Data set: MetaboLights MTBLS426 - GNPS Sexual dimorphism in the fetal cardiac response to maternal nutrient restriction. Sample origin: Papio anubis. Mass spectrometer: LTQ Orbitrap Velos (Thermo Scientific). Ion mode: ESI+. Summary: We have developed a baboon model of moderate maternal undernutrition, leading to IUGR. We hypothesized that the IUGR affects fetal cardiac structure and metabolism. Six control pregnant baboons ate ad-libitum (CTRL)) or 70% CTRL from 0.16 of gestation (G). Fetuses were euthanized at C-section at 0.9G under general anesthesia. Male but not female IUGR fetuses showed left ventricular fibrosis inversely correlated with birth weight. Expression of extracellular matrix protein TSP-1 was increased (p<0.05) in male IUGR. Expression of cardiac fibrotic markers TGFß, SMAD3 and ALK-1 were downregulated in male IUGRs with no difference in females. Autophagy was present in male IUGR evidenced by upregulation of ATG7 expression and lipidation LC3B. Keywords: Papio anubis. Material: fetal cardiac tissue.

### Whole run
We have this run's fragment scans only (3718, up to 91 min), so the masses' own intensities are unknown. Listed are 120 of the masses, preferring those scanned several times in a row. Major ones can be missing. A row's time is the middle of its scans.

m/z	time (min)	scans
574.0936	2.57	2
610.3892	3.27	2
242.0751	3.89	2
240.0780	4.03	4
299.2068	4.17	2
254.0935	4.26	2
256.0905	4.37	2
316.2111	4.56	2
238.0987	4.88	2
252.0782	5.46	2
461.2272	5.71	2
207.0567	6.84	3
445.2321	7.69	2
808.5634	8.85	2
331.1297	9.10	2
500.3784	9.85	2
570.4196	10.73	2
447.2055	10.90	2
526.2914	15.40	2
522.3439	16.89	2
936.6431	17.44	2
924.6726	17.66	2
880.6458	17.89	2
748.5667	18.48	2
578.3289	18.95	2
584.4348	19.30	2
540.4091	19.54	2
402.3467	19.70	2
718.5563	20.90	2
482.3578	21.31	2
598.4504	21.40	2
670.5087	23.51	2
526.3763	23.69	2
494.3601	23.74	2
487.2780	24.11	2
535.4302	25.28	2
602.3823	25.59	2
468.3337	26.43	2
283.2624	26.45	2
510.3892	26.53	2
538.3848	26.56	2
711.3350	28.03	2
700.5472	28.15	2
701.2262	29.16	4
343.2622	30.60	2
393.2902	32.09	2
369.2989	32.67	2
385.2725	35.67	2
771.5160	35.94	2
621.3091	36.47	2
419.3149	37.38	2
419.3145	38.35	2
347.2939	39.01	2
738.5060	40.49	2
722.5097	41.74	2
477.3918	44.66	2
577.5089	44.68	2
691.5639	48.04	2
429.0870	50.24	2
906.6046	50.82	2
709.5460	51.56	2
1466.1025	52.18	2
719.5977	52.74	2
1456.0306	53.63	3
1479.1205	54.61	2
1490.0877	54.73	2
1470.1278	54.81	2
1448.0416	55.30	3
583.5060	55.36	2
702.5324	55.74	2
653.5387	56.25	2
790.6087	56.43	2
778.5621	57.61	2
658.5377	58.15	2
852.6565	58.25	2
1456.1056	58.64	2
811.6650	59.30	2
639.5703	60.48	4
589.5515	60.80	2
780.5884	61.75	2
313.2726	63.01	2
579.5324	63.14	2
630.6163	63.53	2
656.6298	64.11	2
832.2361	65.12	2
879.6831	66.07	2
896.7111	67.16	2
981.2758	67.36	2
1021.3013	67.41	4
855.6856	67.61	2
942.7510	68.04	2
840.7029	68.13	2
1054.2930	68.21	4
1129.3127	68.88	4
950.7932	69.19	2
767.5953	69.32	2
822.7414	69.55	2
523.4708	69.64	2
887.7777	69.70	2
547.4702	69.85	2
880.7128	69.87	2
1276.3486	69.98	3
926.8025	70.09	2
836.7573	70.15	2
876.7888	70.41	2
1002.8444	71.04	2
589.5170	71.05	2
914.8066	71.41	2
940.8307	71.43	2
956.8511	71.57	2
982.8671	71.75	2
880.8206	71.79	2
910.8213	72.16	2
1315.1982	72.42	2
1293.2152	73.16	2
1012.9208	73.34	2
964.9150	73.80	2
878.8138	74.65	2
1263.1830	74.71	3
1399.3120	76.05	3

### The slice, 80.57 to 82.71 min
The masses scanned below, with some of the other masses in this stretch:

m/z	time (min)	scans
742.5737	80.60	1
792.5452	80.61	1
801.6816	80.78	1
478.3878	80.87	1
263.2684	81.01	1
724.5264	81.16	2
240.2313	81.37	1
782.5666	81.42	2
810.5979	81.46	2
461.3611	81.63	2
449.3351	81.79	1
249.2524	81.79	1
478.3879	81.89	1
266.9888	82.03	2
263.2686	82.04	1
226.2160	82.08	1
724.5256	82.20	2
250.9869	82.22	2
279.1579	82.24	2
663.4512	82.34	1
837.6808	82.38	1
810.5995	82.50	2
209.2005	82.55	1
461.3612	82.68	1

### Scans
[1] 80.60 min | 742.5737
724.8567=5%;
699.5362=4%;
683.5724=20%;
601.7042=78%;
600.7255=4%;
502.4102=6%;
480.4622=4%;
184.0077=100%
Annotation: Tentative composition C42H81NO7P+. Estimated probability 0.57.
Peak assignments:
- 683.5724: C41H80O5P+ (loss of CHNO2)

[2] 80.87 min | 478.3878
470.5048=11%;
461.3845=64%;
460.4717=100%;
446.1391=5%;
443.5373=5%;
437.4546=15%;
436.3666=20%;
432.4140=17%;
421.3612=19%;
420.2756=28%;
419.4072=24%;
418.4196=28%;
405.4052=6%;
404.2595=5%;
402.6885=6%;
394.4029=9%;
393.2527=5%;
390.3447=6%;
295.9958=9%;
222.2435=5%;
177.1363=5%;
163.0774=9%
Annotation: Tentative composition C29H52NO4+. Much of the strong signal is not assigned to this ion.

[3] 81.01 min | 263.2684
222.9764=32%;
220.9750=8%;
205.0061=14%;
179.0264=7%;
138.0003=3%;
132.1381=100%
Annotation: Tentative composition C14H35N2O2+. Estimated probability 0.81.
Peak assignments:
- 132.1381: C7H18NO+ (loss of C7H17NO)

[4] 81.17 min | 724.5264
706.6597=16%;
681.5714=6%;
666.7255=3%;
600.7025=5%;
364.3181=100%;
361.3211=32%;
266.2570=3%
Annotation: Ion formula C41H75NO7P+; adduct and structure open. A better scan would help confirm this.

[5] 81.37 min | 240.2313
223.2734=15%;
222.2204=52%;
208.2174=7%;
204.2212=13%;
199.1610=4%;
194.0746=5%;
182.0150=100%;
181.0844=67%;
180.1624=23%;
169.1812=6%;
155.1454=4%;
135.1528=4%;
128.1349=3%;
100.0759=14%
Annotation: Tentative composition C15H30NO+. Much of the strong signal is not assigned to this ion.

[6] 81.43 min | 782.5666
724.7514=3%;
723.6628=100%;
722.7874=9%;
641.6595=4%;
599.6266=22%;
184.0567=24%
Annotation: Tentative composition C44H81NO8P+. Much of the strong signal is not assigned to this ion.

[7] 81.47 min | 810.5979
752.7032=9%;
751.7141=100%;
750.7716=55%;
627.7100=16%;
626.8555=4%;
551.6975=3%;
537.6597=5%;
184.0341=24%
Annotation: Ion formula C46H85NO8P+; adduct and structure open. A better scan would help confirm this. Much of the strong signal is not assigned to this ion.

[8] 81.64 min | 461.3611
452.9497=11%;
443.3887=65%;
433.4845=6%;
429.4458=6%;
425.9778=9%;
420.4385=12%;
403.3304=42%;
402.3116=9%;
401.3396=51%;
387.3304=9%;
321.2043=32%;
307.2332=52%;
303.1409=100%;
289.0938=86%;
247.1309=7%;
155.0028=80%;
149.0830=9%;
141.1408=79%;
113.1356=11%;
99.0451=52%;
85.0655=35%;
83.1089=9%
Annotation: Ion formula C29H49O4+; adduct and structure open. A better scan would help confirm this. Much of the strong signal is not assigned to this ion.

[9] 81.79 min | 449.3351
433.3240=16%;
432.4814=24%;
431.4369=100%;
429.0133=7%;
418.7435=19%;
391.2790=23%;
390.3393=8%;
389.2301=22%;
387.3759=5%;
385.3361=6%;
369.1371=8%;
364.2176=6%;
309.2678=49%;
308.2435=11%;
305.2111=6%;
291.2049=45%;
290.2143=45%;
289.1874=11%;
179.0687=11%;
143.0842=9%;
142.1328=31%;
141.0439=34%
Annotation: Small ions: 142.1328 C7H16N3+, 141.0439 C9H5N2+.

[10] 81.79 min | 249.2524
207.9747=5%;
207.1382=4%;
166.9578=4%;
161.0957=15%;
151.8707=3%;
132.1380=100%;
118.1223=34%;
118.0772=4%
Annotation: Small ions: 132.1380 C7H18NO+, 118.1223 C6H16NO+.

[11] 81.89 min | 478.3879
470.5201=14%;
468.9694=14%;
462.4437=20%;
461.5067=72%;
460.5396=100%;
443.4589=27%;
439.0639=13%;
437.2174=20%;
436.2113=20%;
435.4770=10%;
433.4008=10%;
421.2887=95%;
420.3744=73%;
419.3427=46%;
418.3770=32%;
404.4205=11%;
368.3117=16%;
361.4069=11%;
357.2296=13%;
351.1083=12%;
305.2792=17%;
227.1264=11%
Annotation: Tentative composition C29H52NO4+. A better scan would help confirm this. Much of the strong signal is not assigned to this ion.

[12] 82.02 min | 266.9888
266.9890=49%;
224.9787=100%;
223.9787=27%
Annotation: Likely inorganic or metal-containing ion. Estimated probability 0.80.

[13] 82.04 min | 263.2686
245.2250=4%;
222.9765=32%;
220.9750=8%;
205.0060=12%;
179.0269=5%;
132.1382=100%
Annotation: Tentative composition C14H35N2O2+. Estimated probability 0.81.
Peak assignments:
- 132.1382: C7H18NO+ (loss of C7H17NO)

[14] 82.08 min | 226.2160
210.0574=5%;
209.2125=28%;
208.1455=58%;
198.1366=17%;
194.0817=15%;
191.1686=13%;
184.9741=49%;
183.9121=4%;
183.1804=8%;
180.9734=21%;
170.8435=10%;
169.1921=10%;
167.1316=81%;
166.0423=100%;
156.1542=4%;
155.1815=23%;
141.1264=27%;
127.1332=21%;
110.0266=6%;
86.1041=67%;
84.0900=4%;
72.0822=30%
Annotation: Tentative composition C14H28NO+. A better scan would help confirm this. Much of the strong signal is not assigned to this ion.

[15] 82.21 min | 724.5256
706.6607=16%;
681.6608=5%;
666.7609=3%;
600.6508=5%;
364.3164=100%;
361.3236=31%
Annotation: Ion formula C41H75NO7P+; adduct and structure open. A better scan would help confirm this.

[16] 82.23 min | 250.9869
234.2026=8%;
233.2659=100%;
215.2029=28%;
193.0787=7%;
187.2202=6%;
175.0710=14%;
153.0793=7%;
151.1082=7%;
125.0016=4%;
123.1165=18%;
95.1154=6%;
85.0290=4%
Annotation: Likely inorganic or metal-containing ion. A better scan would help confirm this. Estimated probability 0.78.

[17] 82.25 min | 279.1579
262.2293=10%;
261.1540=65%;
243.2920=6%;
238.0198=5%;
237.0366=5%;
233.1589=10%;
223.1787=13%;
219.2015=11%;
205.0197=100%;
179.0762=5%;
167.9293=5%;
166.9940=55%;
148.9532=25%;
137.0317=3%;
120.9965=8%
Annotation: Ion formula C16H23O4+; adduct and structure open. A better scan would help confirm this. Much of the strong signal is not assigned to this ion.

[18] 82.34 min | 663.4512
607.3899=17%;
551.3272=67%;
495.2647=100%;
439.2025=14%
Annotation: [M+H]+ of C42H63O4P, probably Tris(2,4-di-tert-butylphenyl)phosphate, CC(C)(C)c1ccc(OP(=O)(Oc2ccc(C(C)(C)C)cc2C(C)(C)C)Oc2ccc(C(C)(C)C)cc2C(C)(C)C)c(C(C)(C)C)c1. Estimated probability 0.80. Likely class: Organic phosphoric acids and derivatives.
Candidates for C42H63O4P [M+H]+, with the chance of each:
- Tris(2,4-di-tert-butylphenyl)phosphate, CC(C)(C)c1ccc(OP(=O)(Oc2ccc(C(C)(C)C)cc2C(C)(C)C)Oc2ccc(C(C)(C)C)cc2C(C)(C)C)c(C(C)(C)C)c1: 0.80
- tris(3,5-ditert-butylphenyl) phosphate, CC(C)(C)c1cc(OP(=O)(Oc2cc(C(C)(C)C)cc(C(C)(C)C)c2)Oc2cc(C(C)(C)C)cc(C(C)(C)C)c2)cc(C(C)(C)C)c1: 0.04
- other: 0.16
Peak assignments:
- 439.2025: C26H32O4P+
- 495.2647: C30H40O4P+ (loss of C12H24)
- 551.3272: C34H48O4P+ (loss of C8H16)
- 607.3899: C38H56O4P+ (loss of C4H8)

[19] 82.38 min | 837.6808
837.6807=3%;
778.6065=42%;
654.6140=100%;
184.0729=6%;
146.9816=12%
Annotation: Likely the lipid SM 42:1;O2 (C47H95N2O6P, [M+Na]+). Estimated probability 0.83.
Peak assignments:
- 146.9816: C2H5NaO4P+
- 778.6065: C44H86NNaO6P+ (loss of C3H9N)
- 837.6807: precursor

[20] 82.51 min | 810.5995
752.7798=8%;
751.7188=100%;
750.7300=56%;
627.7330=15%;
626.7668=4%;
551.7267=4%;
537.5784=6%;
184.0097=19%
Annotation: Tentative composition C46H85NO8P+. Much of the strong signal is not assigned to this ion.

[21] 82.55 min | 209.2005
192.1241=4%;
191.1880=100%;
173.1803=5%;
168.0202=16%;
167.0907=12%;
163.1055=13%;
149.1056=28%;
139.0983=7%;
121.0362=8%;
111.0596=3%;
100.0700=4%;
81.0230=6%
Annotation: Ion formula C13H25N2+; adduct and structure open. A better scan would help confirm this.

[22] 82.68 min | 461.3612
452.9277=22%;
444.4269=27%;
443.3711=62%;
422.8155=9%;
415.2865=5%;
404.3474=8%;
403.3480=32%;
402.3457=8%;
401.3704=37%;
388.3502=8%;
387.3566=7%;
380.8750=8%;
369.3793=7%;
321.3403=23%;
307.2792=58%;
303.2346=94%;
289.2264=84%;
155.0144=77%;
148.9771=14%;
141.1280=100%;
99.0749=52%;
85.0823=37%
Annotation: Tentative composition C29H49O4+. Much of the strong signal is not assigned to this ion.

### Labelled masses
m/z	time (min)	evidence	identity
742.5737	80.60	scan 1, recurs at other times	tentatively C42H81NO7P+ (perhaps background, or a peak's tail)
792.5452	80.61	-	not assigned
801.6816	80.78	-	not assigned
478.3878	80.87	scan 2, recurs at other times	tentatively C29H52NO4+ (the spectrum may be mixed) (perhaps background, or a peak's tail)
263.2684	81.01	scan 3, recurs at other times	tentatively C14H35N2O2+ (perhaps background, or a peak's tail)
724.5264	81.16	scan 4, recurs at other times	probably C41H75NO7P+ (perhaps background, or a peak's tail)
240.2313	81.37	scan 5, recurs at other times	tentatively C15H30NO+ (the spectrum may be mixed) (perhaps background, or a peak's tail)
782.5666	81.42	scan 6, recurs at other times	tentatively C44H81NO8P+ (the spectrum may be mixed) (perhaps background, or a peak's tail)
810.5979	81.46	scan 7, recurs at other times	probably C46H85NO8P+ (the spectrum may be mixed) (perhaps background, or a peak's tail)
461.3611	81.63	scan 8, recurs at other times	probably C29H49O4+ (the spectrum may be mixed) (perhaps background, or a peak's tail)
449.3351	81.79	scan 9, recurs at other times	not assigned (perhaps background, or a peak's tail)
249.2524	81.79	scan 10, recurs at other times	not assigned (perhaps background, or a peak's tail)
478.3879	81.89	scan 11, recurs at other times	tentatively C29H52NO4+ (the spectrum may be mixed) (perhaps background, or a peak's tail)
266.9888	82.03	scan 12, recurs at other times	probably an inorganic or metal-containing ion (perhaps background, or a peak's tail)
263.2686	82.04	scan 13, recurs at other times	tentatively C14H35N2O2+ (perhaps background, or a peak's tail)
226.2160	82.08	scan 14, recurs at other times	tentatively C14H28NO+ (the spectrum may be mixed) (perhaps background, or a peak's tail)
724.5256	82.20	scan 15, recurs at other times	probably C41H75NO7P+ (perhaps background, or a peak's tail)
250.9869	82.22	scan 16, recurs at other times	probably an inorganic or metal-containing ion (perhaps background, or a peak's tail)
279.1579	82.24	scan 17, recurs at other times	probably C16H23O4+ (the spectrum may be mixed) (perhaps background, or a peak's tail)
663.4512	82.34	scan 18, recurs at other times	likely Tris(2,4-di-tert-butylphenyl)phosphate, C42H63O4P [M+H]+, usually a lab contaminant (perhaps background, or a peak's tail)
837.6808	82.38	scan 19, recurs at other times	likely SM 42:1;O2, C47H95N2O6P [M+Na]+ (perhaps background, or a peak's tail)
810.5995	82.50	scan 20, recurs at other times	tentatively C46H85NO8P+ (the spectrum may be mixed) (perhaps background, or a peak's tail)
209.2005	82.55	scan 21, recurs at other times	probably C13H25N2+ (perhaps background, or a peak's tail)
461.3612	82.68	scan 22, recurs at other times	tentatively C29H49O4+ (the spectrum may be mixed) (perhaps background, or a peak's tail)